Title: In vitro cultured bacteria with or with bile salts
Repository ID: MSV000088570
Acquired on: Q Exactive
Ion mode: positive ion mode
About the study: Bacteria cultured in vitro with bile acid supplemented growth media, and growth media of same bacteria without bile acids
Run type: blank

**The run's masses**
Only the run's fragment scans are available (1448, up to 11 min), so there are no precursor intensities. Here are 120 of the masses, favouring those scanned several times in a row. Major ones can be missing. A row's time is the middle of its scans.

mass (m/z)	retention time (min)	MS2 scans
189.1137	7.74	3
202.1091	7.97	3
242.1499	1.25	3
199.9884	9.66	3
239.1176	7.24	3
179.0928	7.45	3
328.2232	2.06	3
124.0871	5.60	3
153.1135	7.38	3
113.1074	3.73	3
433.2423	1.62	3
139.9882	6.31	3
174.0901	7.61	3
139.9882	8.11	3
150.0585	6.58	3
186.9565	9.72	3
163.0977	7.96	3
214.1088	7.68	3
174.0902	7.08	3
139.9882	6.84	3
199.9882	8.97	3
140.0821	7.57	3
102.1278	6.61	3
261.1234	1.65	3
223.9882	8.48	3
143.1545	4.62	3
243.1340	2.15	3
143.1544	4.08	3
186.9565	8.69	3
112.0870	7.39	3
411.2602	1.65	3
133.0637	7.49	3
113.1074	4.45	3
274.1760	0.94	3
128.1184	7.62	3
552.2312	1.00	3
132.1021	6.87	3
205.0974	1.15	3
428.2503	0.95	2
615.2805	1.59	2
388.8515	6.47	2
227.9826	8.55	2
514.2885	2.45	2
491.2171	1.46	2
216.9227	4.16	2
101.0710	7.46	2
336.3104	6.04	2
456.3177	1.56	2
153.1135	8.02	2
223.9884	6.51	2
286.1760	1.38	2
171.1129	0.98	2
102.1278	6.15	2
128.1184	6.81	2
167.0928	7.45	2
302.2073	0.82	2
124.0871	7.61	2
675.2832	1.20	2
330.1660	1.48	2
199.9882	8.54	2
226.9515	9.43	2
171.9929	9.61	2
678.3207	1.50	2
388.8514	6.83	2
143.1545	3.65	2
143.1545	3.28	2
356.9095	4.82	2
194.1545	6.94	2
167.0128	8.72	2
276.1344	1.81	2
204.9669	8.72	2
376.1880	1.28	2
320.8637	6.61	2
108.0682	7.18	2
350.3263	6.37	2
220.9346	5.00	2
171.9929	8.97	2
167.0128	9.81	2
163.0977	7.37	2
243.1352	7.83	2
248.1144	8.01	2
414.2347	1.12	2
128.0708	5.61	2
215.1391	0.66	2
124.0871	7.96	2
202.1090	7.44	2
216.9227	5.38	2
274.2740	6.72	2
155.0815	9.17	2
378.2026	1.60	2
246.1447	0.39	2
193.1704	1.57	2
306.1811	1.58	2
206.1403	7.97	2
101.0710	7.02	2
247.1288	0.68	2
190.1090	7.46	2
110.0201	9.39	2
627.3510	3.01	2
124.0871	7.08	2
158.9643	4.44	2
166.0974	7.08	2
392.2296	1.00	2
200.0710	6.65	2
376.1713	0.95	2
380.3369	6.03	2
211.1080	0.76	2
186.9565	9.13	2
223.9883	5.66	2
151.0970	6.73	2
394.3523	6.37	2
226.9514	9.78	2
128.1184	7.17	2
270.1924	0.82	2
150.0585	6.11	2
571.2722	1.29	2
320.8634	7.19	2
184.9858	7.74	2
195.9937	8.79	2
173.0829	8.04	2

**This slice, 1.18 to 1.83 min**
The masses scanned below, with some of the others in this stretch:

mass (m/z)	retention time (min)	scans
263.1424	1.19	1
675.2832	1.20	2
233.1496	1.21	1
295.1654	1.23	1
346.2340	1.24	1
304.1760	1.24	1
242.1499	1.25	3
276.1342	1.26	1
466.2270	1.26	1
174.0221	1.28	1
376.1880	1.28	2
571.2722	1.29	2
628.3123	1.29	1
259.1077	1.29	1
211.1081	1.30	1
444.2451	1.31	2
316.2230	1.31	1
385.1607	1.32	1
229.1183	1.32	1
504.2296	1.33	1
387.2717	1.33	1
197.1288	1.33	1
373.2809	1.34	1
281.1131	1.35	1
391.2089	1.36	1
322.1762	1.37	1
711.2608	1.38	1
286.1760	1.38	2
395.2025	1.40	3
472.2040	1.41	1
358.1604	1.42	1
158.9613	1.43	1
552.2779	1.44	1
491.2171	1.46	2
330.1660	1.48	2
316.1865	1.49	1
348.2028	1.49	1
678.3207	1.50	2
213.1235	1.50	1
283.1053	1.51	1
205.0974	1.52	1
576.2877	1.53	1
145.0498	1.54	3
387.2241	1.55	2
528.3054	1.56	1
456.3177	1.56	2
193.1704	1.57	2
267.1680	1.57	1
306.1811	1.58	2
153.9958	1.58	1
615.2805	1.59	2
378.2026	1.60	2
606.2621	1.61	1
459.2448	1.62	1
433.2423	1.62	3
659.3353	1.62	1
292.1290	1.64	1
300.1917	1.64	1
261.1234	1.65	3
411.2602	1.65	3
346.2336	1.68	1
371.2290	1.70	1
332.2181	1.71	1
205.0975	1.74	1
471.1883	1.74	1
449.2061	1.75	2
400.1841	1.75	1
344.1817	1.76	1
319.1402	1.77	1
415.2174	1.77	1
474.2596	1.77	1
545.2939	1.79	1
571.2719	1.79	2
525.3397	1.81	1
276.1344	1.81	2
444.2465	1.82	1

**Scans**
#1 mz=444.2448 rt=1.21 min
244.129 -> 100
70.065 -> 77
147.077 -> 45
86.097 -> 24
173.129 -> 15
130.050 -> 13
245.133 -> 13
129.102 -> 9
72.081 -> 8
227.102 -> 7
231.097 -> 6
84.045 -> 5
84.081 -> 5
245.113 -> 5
Ion C19H34N5O7+, likely [M+H]+ of C19H33N5O7; structure open. Confidence 0.99.
Assigned peaks:
  70.065: C4H8N+
  72.081: C4H10N+
  84.045: C4H6NO+
  84.081: C5H10N+
  86.097: C5H12N+
  129.102: C6H13N2O+
  130.050: C5H8NO3+
  147.077: C5H11N2O3+
  173.129: C8H17N2O2+
  227.102: C10H15N2O4+
  231.097: C9H15N2O5+
  244.129: C10H18N3O4+
  245.113: C10H17N2O5+

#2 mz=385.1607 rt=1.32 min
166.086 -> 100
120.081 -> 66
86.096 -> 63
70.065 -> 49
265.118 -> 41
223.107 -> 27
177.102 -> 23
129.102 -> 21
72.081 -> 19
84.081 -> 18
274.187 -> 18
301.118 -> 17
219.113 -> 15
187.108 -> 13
Ion C17H25N2O8+, likely [M+H]+ of C17H24N2O8; structure open. Confidence 0.98. Class: Carboxylic acids and derivatives.
Structure candidates for C17H24N2O8 [M+H]+, most likely first:
  O=C(CNC1OC(CO)C(O)C(O)C1O)NC(Cc1ccccc1)C(=O)O (in silico): 15%
  NCC(=O)NC(Cc1ccccc1)C(=O)OC1OC(CO)C(O)C(O)C1O (in silico): 3%
  other: 82%
Assigned peaks:
  70.065: C4H8N+
  72.081: C4H10N+
  84.081: C5H10N+
  86.096: C5H12N+
  120.081: C8H10N+
  129.102: C6H13N2O+
  166.086: C9H12NO2+
  177.102: C10H13N2O+
  187.108: C8H15N2O3+
  219.113: C12H15N2O2+
  223.107: C11H15N2O3+
  265.118: C13H17N2O4+
  301.118: C16H17N2O4+

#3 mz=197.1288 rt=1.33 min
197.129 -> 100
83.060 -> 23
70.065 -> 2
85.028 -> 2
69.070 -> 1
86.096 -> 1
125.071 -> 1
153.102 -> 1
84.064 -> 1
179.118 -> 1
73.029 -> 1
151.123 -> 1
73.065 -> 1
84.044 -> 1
Best ion formula, uncertain: C10H17N2O2+. Confidence 0.64.
Assigned peaks:
  69.070: C5H9+
  70.065: C4H8N+
  73.029: C3H5O2+
  83.060: C4H7N2+
  85.028: C4H5O2+
  86.096: C5H12N+
  125.071: C6H9N2O+
  153.102: C8H13N2O+
  179.118: C10H15N2O+
  197.129: C10H17N2O2+ precursor

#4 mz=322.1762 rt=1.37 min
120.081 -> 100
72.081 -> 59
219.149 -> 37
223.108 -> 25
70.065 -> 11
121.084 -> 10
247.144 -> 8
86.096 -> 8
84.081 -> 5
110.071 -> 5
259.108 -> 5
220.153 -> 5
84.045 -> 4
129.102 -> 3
[M+H]+ of C16H23N3O4; probably Val-Phe-Gly, CC(C)C(N)C(=O)NC(Cc1ccccc1)C(=O)NCC(=O)O or a near isomer. Confidence 0.72. Class: Polypeptides.
Assigned peaks:
  70.065: C4H8N+
  72.081: C4H10N+
  84.081: C5H10N+
  86.096: C5H12N+
  110.071: C5H8N3+
  120.081: C8H10N+
  219.149: C13H19N2O+
  223.108: C11H15N2O3+
  247.144: C14H19N2O2+
  259.108: C14H15N2O3+

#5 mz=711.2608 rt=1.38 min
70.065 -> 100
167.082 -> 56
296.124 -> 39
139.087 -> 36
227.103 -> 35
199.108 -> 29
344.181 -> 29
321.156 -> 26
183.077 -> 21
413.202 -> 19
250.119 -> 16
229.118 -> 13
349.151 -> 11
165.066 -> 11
Fragments with one fitting formula: 167.082 C8H11N2O2+, 165.066 C8H9N2O2+, 139.087 C7H11N2O+, 70.065 C4H8N+. Often a marker: 70.065 (proline immonium); isomers are possible.

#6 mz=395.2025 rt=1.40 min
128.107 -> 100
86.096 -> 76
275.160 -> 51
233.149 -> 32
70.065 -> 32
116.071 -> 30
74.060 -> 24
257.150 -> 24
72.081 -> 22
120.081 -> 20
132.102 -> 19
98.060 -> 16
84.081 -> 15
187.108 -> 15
Best ion formula, uncertain: C16H31N2O9+. Confidence 0.64.
Assigned peaks:
  70.065: C4H8N+
  72.081: C4H10N+
  74.060: C3H8NO+
  84.081: C5H10N+
  86.096: C5H12N+
  98.060: C5H8NO+
  116.071: C5H10NO2+
  120.081: C8H10N+
  128.107: C7H14NO+
  132.102: C6H14NO2+
  187.108: C8H15N2O3+
  233.149: C10H21N2O4+
  257.150: C12H21N2O4+
  275.160: C12H23N2O5+

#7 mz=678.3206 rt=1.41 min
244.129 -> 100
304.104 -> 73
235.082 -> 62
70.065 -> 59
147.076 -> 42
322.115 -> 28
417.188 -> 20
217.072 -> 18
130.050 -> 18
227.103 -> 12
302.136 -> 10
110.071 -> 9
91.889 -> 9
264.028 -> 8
Best ion formula, uncertain: C29H44N9O10+. Confidence 0.85. Class: Polypeptides.
Assigned peaks:
  70.065: C4H8N+
  110.071: C5H8N3+
  130.050: C5H8NO3+
  147.076: C5H11N2O3+
  217.072: C10H9N4O2+
  227.103: C10H15N2O4+
  244.129: C10H18N3O4+
  322.115: C13H16N5O5+

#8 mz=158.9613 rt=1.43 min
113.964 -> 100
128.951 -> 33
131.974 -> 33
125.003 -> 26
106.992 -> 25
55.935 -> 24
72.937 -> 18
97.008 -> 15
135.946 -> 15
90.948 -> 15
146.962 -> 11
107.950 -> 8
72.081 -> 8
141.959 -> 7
Reads as salt cluster ion. Confidence 0.80.

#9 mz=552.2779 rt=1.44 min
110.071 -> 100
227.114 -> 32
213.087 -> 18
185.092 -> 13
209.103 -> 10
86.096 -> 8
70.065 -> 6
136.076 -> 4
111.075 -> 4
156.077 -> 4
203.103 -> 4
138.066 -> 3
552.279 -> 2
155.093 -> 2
Best ion formula, uncertain: C24H38N7O8+. Confidence 0.82. Class: Polypeptides.
Assigned peaks:
  70.065: C4H8N+
  86.096: C5H12N+
  110.071: C5H8N3+
  136.076: C8H10NO+
  185.092: C8H13N2O3+
  209.103: C9H13N4O2+
  213.087: C9H13N2O4+
  552.279: C24H38N7O8+ precursor

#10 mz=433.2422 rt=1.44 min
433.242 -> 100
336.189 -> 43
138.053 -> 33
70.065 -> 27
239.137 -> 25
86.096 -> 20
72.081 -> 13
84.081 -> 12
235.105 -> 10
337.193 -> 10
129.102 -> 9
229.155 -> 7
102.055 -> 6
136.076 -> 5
Ion C20H34N4NaO5+, likely [M+Na]+ of C20H34N4O5; structure open. Confidence 0.92. Class: Polypeptides.
Structure candidates for C20H34N4O5 [M+Na]+, most likely first:
  CC(C)C(N)C(=O)NC(C(=O)N1CCCC1C(=O)N1CCCC1C(=O)O)C(C)C: 34%
  other: 66%
Assigned peaks:
  70.065: C4H8N+
  72.081: C4H10N+
  84.081: C5H10N+
  86.096: C5H12N+
  102.055: C4H8NO2+
  129.102: C6H13N2O+
  136.076: C8H10NO+
  138.053: C5H9NNaO2+
  229.155: C11H21N2O3+
  235.105: C10H16N2NaO3+
  239.137: C10H20N2NaO3+
  336.189: C15H27N3NaO4+
  433.242: C20H34N4NaO5+ precursor

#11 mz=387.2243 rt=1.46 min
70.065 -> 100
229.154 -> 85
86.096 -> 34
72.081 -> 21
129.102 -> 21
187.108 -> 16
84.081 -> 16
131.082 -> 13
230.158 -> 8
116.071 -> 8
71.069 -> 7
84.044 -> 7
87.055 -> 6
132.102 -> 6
Ion C17H31N4O6+, likely [M+H]+ of C17H30N4O6; structure open. Confidence 0.98. Class: Polypeptides.
Assigned peaks:
  70.065: C4H8N+
  72.081: C4H10N+
  84.044: C4H6NO+
  84.081: C5H10N+
  86.096: C5H12N+
  87.055: C3H7N2O+
  116.071: C5H10NO2+
  129.102: C6H13N2O+
  131.082: C5H11N2O2+
  132.102: C6H14NO2+
  187.108: C8H15N2O3+
  229.154: C11H21N2O3+

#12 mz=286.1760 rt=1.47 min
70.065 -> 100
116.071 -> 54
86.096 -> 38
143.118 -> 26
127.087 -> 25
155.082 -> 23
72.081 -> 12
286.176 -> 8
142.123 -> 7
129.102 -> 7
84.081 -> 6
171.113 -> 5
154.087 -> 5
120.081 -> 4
Ion C13H24N3O4+, likely [M+H]+ of C13H23N3O4; structure open. Confidence 0.96.
Structure candidates for C13H23N3O4 [M+H]+, most likely first:
  Gly-Pro-Ile, CCC(C)C(NC(=O)C1CCCN1C(=O)CN)C(=O)O: 15%
  Gly-Pro-Leu, CC(C)CC(NC(=O)C1CCCN1C(=O)CN)C(=O)O: 10%
  other: 75%
Assigned peaks:
  70.065: C4H8N+
  72.081: C4H10N+
  84.081: C5H10N+
  86.096: C5H12N+
  116.071: C5H10NO2+
  120.081: C8H10N+
  127.087: C6H11N2O+
  129.102: C6H13N2O+
  142.123: C8H16NO+
  143.118: C7H15N2O+
  154.087: C8H12NO2+
  155.082: C7H11N2O2+
  171.113: C8H15N2O2+
  286.176: C13H24N3O4+ precursor

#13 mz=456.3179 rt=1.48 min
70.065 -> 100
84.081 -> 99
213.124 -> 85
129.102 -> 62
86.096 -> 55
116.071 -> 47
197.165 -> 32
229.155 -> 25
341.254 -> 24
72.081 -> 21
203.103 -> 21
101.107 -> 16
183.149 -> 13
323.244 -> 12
Best ion formula, uncertain: C22H42N5O5+. Confidence 0.51.
Assigned peaks:
  70.065: C4H8N+
  72.081: C4H10N+
  84.081: C5H10N+
  86.096: C5H12N+
  101.107: C5H13N2+
  116.071: C5H10NO2+
  129.102: C6H13N2O+
  183.149: C10H19N2O+
  197.165: C11H21N2O+
  203.103: C8H15N2O4+
  213.124: C10H17N2O3+
  229.155: C11H21N2O3+
  323.244: C17H31N4O2+
  341.254: C17H33N4O3+

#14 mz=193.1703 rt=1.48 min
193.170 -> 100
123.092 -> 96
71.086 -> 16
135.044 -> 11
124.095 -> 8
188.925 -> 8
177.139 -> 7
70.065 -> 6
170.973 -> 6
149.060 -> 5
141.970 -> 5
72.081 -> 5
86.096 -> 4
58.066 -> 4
Best ion formula, uncertain: C12H21N2+. The call may need more than this one scan. Confidence 0.70.
Assigned peaks:
  58.066: C3H8N+
  70.065: C4H8N+
  71.086: C5H11+
  72.081: C4H10N+
  86.096: C5H12N+
  123.092: C7H11N2+
  177.139: C11H17N2+
  193.170: C12H21N2+ precursor

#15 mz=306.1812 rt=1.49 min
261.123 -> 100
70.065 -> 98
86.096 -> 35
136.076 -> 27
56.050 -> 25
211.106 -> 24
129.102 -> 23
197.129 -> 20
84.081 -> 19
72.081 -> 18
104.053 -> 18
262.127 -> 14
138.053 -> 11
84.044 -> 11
Losses from the precursor: C2H7N to 261.123. Formula candidates: C16H24N3O3+ 0.66. Assuming C16H24N3O3+: assigned ions: 261.123 C14H17N2O3+, 197.129 C10H17N2O2+, 136.076 C8H10NO+, 129.102 C6H13N2O+, 86.096 C5H12N+, 84.081 C5H10N+, 84.044 C4H6NO+, 72.081 C4H10N+, 70.065 C4H8N+, 56.050 C3H6N+.

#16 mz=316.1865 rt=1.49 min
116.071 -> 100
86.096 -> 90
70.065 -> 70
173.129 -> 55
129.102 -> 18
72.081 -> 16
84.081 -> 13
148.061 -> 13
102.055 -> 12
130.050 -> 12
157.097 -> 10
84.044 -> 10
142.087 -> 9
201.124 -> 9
Ion C14H26N3O5+, likely [M+H]+ of C14H25N3O5; structure open. Confidence 0.97. Class: Carboxylic acids and derivatives.
Structure candidates for C14H25N3O5 [M+H]+, most likely first:
  Ser-Ile-Pro, CCC(C)C(NC(=O)C(N)CO)C(=O)N1CCCC1C(=O)O: 17%
  Ser-Leu-Pro, CC(C)CC(NC(=O)C(N)CO)C(=O)N1CCCC1C(=O)O: 5%
  Ile-Ser-Pro, CCC(C)C(N)C(=O)NC(CO)C(=O)N1CCCC1C(=O)O: 5%
  other: 73%
Assigned peaks:
  70.065: C4H8N+
  72.081: C4H10N+
  84.044: C4H6NO+
  84.081: C5H10N+
  86.096: C5H12N+
  102.055: C4H8NO2+
  116.071: C5H10NO2+
  129.102: C6H13N2O+
  130.050: C5H8NO3+
  142.087: C7H12NO2+
  148.061: C5H10NO4+
  157.097: C7H13N2O2+
  173.129: C8H17N2O2+
  201.124: C9H17N2O3+

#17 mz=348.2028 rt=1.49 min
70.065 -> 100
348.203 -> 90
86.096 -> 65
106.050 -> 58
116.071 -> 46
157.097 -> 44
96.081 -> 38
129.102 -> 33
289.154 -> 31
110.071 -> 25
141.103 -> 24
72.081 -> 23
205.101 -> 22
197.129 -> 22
Best formula C17H25N5O3 as [M+H]+; not identified further.
Assigned peaks:
  70.065: C4H8N+
  72.081: C4H10N+
  86.096: C5H12N+
  96.081: C6H10N+
  106.050: C3H8NO3+
  110.071: C5H8N3+
  116.071: C5H10NO2+
  129.102: C6H13N2O+
  141.103: C7H13N2O+
  157.097: C7H13N2O2+
  197.129: C10H17N2O2+
  289.154: C16H21N2O3+
  348.203: C17H26N5O3+ precursor

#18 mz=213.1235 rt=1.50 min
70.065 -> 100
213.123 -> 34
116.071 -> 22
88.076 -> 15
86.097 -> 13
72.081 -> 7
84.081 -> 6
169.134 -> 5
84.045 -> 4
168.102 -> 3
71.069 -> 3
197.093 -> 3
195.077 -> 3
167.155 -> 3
[M+H]+ of C10H16N2O3; probably Pro-Pro, O=C(O)C1CCCN1C(=O)C1CCCN1 or a near isomer. Confidence 0.71. Class: Carboxylic acids and derivatives.
Assigned peaks:
  70.065: C4H8N+
  72.081: C4H10N+
  84.081: C5H10N+
  86.097: C5H12N+
  88.076: C4H10NO+
  116.071: C5H10NO2+
  169.134: C9H17N2O+
  213.123: C10H17N2O3+ precursor

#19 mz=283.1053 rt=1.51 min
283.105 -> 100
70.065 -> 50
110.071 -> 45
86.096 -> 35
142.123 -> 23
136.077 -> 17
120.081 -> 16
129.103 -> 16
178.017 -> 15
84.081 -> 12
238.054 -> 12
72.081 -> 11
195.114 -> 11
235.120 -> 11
[M+Na]+ of C14H16N2O3: cyclo(tyrosyl-prolyl), O=C1NC(Cc2ccc(O)cc2)C(=O)N2CCCC12, or an isomer much like it. Confidence 0.93. Class: Carboxylic acids and derivatives. Another ion of the same compound would help confirm this.
Assigned peaks:
  70.065: C4H8N+
  72.081: C4H10N+
  84.081: C5H10N+
  86.096: C5H12N+
  120.081: C8H10N+
  129.103: C6H13N2O+
  136.077: C8H10NO+
  283.105: C14H16N2NaO3+ precursor

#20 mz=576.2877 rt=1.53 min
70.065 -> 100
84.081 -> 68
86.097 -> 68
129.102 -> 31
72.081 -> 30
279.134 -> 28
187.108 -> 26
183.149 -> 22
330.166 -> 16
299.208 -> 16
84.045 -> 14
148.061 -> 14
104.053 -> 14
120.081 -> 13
Fragments with one fitting formula: 148.061 C5H10NO4+, 129.102 C6H13N2O+, 120.081 C8H10N+, 86.097 C5H12N+, 84.081 C5H10N+, 84.045 C4H6NO+, 72.081 C4H10N+, 70.065 C4H8N+. Often a marker: 86.097 (leucine or isoleucine immonium), 84.081 (lysine or pipecolate immonium), 70.065 (proline immonium); isomers are possible. Formula candidates: C24H42N5O11+ 0.40.

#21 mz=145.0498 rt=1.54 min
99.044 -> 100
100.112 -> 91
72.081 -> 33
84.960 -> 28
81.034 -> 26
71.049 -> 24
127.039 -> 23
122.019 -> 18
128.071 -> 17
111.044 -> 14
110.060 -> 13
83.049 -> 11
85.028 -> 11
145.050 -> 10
Losses from the precursor: H2O to 127.039, CH2O2 to 99.044, CH2O2 + H2O to 81.034, C2H2O3 to 71.049. Fragments with one fitting formula: 127.039 C6H7O3+, 111.044 C6H7O2+, 110.060 C6H8NO+, 99.044 C5H7O2+, 85.028 C4H5O2+, 83.049 C5H7O+, 81.034 C5H5O+, 71.049 C4H7O+.

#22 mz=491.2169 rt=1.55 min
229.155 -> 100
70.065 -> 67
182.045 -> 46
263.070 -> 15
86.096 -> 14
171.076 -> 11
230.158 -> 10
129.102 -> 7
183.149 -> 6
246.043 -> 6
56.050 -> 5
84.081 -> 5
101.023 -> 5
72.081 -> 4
Ion C20H35N4O8S+, likely [M+H]+ of C20H34N4O8S; structure open. Confidence 0.98. Class: Polypeptides.
Assigned peaks:
  56.050: C3H6N+
  70.065: C4H8N+
  72.081: C4H10N+
  84.081: C5H10N+
  86.096: C5H12N+
  101.023: C4H5O3+
  129.102: C6H13N2O+
  171.076: C7H11N2O3+
  182.045: C8H8NO4+
  183.149: C10H19N2O+
  229.155: C11H21N2O3+

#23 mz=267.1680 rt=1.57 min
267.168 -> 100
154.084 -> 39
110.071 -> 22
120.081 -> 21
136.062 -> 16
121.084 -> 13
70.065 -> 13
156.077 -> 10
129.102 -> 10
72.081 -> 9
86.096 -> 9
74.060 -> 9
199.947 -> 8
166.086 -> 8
Ion C12H24N2NaO3+, likely [M+Na]+ of C12H24N2O3; structure open. Confidence 0.92. Class: Carboxylic acids and derivatives.
Structure candidates for C12H24N2O3 [M+Na]+, most likely first:
  Isoleucylisoleucine, CCC(C)C(N)C(=O)NC(C(=O)O)C(C)CC: 6%
  H-Ile-Leu-OH, CCC(C)C(N)C(=O)NC(CC(C)C)C(=O)O: 4%
  Leucylleucine, CC(C)CC(N)C(=O)NC(CC(C)C)C(=O)O: 4%
  other: 86%
Assigned peaks:
  70.065: C4H8N+
  72.081: C4H10N+
  74.060: C3H8NO+
  86.096: C5H12N+
  120.081: C8H10N+
  129.102: C6H13N2O+
  154.084: C6H13NNaO2+
  166.086: C9H12NO2+
  267.168: C12H24N2NaO3+ precursor

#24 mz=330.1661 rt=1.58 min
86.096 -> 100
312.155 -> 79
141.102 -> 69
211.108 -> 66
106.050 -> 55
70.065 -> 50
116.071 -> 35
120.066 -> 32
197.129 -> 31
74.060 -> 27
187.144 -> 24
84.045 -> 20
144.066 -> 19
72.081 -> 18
Composition C14H24N3O6+; not identified further. Confidence 0.99.
Assigned peaks:
  70.065: C4H8N+
  72.081: C4H10N+
  74.060: C3H8NO+
  84.045: C4H6NO+
  86.096: C5H12N+
  106.050: C3H8NO3+
  116.071: C5H10NO2+
  120.066: C4H10NO3+
  141.102: C7H13N2O+
  144.066: C6H10NO3+
  187.144: C9H19N2O2+
  197.129: C10H17N2O2+
  211.108: C10H15N2O3+
  312.155: C14H22N3O5+

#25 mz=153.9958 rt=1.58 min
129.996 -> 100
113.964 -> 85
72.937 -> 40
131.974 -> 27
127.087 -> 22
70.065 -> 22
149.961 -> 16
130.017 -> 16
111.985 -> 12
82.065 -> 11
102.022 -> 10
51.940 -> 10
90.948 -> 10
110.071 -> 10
Losses from the precursor: C2H2O to 111.985.

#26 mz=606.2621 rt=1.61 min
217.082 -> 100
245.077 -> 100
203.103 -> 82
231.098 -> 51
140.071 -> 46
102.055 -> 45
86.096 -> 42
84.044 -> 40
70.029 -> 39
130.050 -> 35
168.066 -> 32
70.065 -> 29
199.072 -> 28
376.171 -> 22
Ion C24H40N5O13+, likely [M+H]+ of C24H39N5O13; structure open. Confidence 0.93.
Assigned peaks:
  70.029: C3H4NO+
  70.065: C4H8N+
  84.044: C4H6NO+
  86.096: C5H12N+
  102.055: C4H8NO2+
  130.050: C5H8NO3+
  140.071: C7H10NO2+
  168.066: C8H10NO3+
  199.072: C8H11N2O4+
  203.103: C8H15N2O4+
  217.082: C8H13N2O5+
  231.098: C9H15N2O5+
  245.077: C9H13N2O6+
  376.171: C15H26N3O8+

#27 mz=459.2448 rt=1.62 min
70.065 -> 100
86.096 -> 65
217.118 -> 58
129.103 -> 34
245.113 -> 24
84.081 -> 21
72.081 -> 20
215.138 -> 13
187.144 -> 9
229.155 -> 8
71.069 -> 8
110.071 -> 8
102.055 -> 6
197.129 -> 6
Ion C20H35N4O8+, likely [M+H]+ of C20H34N4O8; structure open. Confidence 0.80.
Assigned peaks:
  70.065: C4H8N+
  72.081: C4H10N+
  84.081: C5H10N+
  86.096: C5H12N+
  102.055: C4H8NO2+
  110.071: C5H8N3+
  129.103: C6H13N2O+
  187.144: C9H19N2O2+
  197.129: C10H17N2O2+
  215.138: C10H19N2O3+
  217.118: C9H17N2O4+
  229.155: C11H21N2O3+
  245.113: C10H17N2O5+

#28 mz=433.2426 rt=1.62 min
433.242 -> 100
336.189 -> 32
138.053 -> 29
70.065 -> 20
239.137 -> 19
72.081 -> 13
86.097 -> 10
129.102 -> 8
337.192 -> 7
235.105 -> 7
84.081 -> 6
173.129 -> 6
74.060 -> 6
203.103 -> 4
Ion C20H34N4NaO5+, likely [M+Na]+ of C20H34N4O5; structure open. Confidence 0.92. Class: Polypeptides.
Structure candidates for C20H34N4O5 [M+Na]+, most likely first:
  CC(C)C(N)C(=O)NC(C(=O)N1CCCC1C(=O)N1CCCC1C(=O)O)C(C)C: 34%
  other: 66%
Assigned peaks:
  70.065: C4H8N+
  72.081: C4H10N+
  74.060: C3H8NO+
  84.081: C5H10N+
  86.097: C5H12N+
  129.102: C6H13N2O+
  138.053: C5H9NNaO2+
  173.129: C8H17N2O2+
  203.103: C8H15N2O4+
  235.105: C10H16N2NaO3+
  239.137: C10H20N2NaO3+
  336.189: C15H27N3NaO4+
  433.242: C20H34N4NaO5+ precursor

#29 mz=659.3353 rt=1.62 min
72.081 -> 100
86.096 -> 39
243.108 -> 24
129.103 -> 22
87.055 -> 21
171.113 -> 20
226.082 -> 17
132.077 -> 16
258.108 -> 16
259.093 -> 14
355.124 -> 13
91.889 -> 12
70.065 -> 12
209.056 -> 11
Ion C27H47N8O11+, likely [M+H]+ of C27H46N8O11; structure open. Confidence 0.97. Class: Polypeptides.
Assigned peaks:
  70.065: C4H8N+
  72.081: C4H10N+
  86.096: C5H12N+
  87.055: C3H7N2O+
  129.103: C6H13N2O+
  132.077: C4H10N3O2+
  171.113: C8H15N2O2+
  226.082: C9H12N3O4+
  258.108: C10H16N3O5+
  259.093: C10H15N2O6+

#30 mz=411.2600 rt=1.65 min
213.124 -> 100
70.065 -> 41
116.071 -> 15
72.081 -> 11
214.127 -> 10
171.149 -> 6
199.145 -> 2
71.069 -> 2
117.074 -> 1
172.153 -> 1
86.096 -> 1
This mass peaks at the same time as that of scan 10, and the two masses fit one molecule, C20H34N4O5, as [M+Na]+ there and [M+H]+ here. [M+H]+ of C20H34N4O5; probably CC(C)C(N)C(=O)NC(C(=O)N1CCCC1C(=O)N1CCCC1C(=O)O)C(C)C or a near isomer. Confidence 0.76. Class: Polypeptides.
Assigned peaks:
  70.065: C4H8N+
  72.081: C4H10N+
  116.071: C5H10NO2+
  171.149: C9H19N2O+
  213.124: C10H17N2O3+

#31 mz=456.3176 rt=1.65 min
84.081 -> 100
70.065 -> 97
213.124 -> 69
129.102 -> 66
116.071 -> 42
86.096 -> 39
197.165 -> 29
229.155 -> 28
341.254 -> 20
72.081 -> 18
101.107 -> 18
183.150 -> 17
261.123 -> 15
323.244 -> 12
Ion C22H42N5O5+, likely [M+H]+ of C22H41N5O5; structure open. Confidence 0.98.
Assigned peaks:
  70.065: C4H8N+
  72.081: C4H10N+
  84.081: C5H10N+
  86.096: C5H12N+
  101.107: C5H13N2+
  116.071: C5H10NO2+
  129.102: C6H13N2O+
  183.150: C10H19N2O+
  197.165: C11H21N2O+
  213.124: C10H17N2O3+
  229.155: C11H21N2O3+
  323.244: C17H31N4O2+
  341.254: C17H33N4O3+

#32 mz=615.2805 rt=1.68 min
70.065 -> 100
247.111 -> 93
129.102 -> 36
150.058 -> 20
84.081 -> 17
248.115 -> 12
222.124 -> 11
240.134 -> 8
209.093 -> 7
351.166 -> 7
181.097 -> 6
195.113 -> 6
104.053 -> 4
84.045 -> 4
Ion C26H43N6O9S+, likely [M+H]+ of C26H42N6O9S; structure open. Confidence 0.97. Class: Polypeptides.
Structure candidates for C26H42N6O9S [M+H]+, most likely first:
  CSCCC(NC(=O)C1CCCN1C(=O)C(CCC(=O)O)NC(=O)C(CCCCN)NC(=O)C1CCC(=O)N1)C(=O)O (in silico): 21%
  other: 79%
Assigned peaks:
  70.065: C4H8N+
  84.081: C5H10N+
  104.053: C4H10NS+
  129.102: C6H13N2O+
  150.058: C5H12NO2S+
  181.097: C9H13N2O2+
  195.113: C10H15N2O2+
  209.093: C10H13N2O3+
  222.124: C11H16N3O2+
  240.134: C11H18N3O3+

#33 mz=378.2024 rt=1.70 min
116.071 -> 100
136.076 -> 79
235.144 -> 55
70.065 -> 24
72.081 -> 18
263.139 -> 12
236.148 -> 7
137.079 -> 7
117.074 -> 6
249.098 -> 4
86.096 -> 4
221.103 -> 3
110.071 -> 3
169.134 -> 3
Ion C19H28N3O5+, likely [M+H]+ of C19H27N3O5; structure open. Confidence 0.99. Class: Carboxylic acids and derivatives.
Structure candidates for C19H27N3O5 [M+H]+, most likely first:
  Val-Tyr-Pro, CC(C)C(N)C(=O)NC(Cc1ccc(O)cc1)C(=O)N1CCCC1C(=O)O: 27%
  Tyr-Val-Pro, CC(C)C(NC(=O)C(N)Cc1ccc(O)cc1)C(=O)N1CCCC1C(=O)O: 20%
  other: 53%
Assigned peaks:
  70.065: C4H8N+
  72.081: C4H10N+
  116.071: C5H10NO2+
  136.076: C8H10NO+
  235.144: C13H19N2O2+
  263.139: C14H19N2O3+

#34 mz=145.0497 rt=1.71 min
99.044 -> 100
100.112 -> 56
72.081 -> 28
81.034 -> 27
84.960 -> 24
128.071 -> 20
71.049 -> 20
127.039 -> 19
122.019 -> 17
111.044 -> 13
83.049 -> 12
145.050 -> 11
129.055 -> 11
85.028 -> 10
Composition C6H9O4+; not identified further. Confidence 1.00.
Assigned peaks:
  71.049: C4H7O+
  81.034: C5H5O+
  83.049: C5H7O+
  85.028: C4H5O2+
  99.044: C5H7O2+
  127.039: C6H7O3+
  145.050: C6H9O4+ precursor

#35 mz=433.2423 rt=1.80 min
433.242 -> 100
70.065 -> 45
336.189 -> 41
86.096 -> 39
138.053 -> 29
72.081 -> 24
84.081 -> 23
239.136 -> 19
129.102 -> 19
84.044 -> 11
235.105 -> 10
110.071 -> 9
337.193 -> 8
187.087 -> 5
Elutes with scan 30, and together they fit one molecule, C20H34N4O5, as [M+H]+ there and [M+Na]+ here. That would make the ion C20H34N4NaO5+.
Structure candidates for C20H34N4O5 [M+Na]+, most likely first:
  CC(C)C(N)C(=O)NC(C(=O)N1CCCC1C(=O)N1CCCC1C(=O)O)C(C)C: 34%
  other: 66%
Assigned peaks:
  70.065: C4H8N+
  72.081: C4H10N+
  84.044: C4H6NO+
  84.081: C5H10N+
  86.096: C5H12N+
  110.071: C5H8N3+
  129.102: C6H13N2O+
  138.053: C5H9NNaO2+
  187.087: C11H11N2O+
  235.105: C10H16N2NaO3+
  239.136: C10H20N2NaO3+
  336.189: C15H27N3NaO4+
  433.242: C20H34N4NaO5+ precursor

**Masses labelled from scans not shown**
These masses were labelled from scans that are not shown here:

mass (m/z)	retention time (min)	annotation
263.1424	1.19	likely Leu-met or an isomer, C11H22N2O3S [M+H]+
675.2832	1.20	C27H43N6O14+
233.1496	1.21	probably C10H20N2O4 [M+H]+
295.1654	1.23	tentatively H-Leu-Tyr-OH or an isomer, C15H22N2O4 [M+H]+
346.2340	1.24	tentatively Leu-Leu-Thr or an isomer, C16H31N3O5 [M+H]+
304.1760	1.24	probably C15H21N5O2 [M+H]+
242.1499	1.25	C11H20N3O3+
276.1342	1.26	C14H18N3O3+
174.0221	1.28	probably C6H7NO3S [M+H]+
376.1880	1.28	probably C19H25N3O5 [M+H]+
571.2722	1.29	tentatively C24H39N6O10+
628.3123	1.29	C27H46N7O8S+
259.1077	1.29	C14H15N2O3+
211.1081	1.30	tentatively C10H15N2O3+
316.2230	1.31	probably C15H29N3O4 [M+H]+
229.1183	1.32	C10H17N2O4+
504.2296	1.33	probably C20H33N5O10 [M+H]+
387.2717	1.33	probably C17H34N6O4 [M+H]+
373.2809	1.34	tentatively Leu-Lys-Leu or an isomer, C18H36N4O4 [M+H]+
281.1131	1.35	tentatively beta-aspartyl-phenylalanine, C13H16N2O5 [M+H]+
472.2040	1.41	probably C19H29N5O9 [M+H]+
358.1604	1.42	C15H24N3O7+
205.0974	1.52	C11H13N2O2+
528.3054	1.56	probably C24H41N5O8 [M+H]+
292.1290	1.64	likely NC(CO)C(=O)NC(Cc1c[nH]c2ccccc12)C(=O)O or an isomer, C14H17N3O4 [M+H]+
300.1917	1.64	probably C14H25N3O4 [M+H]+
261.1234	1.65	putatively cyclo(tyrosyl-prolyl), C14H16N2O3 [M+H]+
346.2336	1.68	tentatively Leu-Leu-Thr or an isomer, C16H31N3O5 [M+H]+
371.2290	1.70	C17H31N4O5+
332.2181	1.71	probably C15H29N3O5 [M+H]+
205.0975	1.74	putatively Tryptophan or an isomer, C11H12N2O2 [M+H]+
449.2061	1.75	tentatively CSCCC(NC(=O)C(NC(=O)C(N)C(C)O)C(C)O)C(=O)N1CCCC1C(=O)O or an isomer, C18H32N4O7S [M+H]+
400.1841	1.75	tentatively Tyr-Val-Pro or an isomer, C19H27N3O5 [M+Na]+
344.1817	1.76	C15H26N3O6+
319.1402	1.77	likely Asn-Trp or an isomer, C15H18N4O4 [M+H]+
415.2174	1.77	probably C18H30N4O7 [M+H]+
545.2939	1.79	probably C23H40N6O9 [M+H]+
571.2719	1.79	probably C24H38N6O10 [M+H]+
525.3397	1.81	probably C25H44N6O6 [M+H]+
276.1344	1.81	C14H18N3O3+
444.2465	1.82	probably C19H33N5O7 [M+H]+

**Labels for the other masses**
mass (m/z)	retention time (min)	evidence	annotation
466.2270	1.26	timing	probably [M+Na]+ of the molecule that gives 444.2451 (C19H33N5O7)
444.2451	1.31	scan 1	probably C19H33N5O7 [M+H]+
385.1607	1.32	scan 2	probably C17H24N2O8 [M+H]+
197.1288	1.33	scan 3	tentatively C10H17N2O2+
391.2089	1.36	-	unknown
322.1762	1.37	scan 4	likely Val-Phe-Gly or an isomer, C16H23N3O4 [M+H]+
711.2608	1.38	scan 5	unknown
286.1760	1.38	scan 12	probably C13H23N3O4 [M+H]+
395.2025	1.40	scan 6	tentatively C16H31N2O9+
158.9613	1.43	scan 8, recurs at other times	probably a salt cluster ion (perhaps background, or a peak's tail)
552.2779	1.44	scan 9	tentatively C24H38N7O8+
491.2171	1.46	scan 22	probably C20H34N4O8S [M+H]+
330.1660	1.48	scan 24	C14H24N3O6+
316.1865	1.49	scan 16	probably C14H25N3O5 [M+H]+
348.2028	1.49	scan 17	probably C17H25N5O3 [M+H]+
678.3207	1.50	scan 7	tentatively C29H44N9O10+
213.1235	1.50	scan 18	likely Pro-Pro or an isomer, C10H16N2O3 [M+H]+
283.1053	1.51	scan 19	likely cyclo(tyrosyl-prolyl) or an isomer, C14H16N2O3 [M+Na]+
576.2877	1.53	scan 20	unknown
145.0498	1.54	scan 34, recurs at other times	C6H9O4+ (perhaps background, or a peak's tail)
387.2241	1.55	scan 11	probably C17H30N4O6 [M+H]+
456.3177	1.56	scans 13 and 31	probably C22H41N5O5 [M+H]+
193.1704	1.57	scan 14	tentatively C12H21N2+
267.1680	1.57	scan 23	probably C12H24N2O3 [M+Na]+
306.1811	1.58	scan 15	unknown
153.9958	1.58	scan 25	unknown
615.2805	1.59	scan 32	probably C26H42N6O9S [M+H]+
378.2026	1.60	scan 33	probably C19H27N3O5 [M+H]+
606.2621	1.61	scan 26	probably C24H39N5O13 [M+H]+
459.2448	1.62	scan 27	probably C20H34N4O8 [M+H]+
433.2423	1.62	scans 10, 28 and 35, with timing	probably [M+Na]+ of the molecule that gives 411.2602 (C20H34N4O5)
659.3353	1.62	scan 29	probably C27H46N8O11 [M+H]+
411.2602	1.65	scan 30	likely CC(C)C(N)C(=O)NC(C(=O)N1CCCC1C(=O)N1CCCC1C(=O)O)C(C)C or an isomer, C20H34N4O5 [M+H]+
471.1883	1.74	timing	probably [M+Na]+ of the molecule that gives 449.2061 (C18H32N4O7S)
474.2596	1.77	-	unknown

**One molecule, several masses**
- At 1.31 min, 2 masses probably come from one molecule, C19H33N5O7: 444.2451 [M+H]+ and 466.2270 [M+Na]+.
- At 1.65 min, 2 masses probably come from one molecule, likely CC(C)C(N)C(=O)NC(C(=O)N1CCCC1C(=O)N1CCCC1C(=O)O)C(C)C or an isomer (C20H34N4O5): 411.2602 [M+H]+ and 433.2423 [M+Na]+.
- At 1.75 min, 2 masses probably come from one molecule, tentatively CSCCC(NC(=O)C(NC(=O)C(N)C(C)O)C(C)O)C(=O)N1CCCC1C(=O)O or an isomer (C18H32N4O7S): 449.2061 [M+H]+ and 471.1883 [M+Na]+.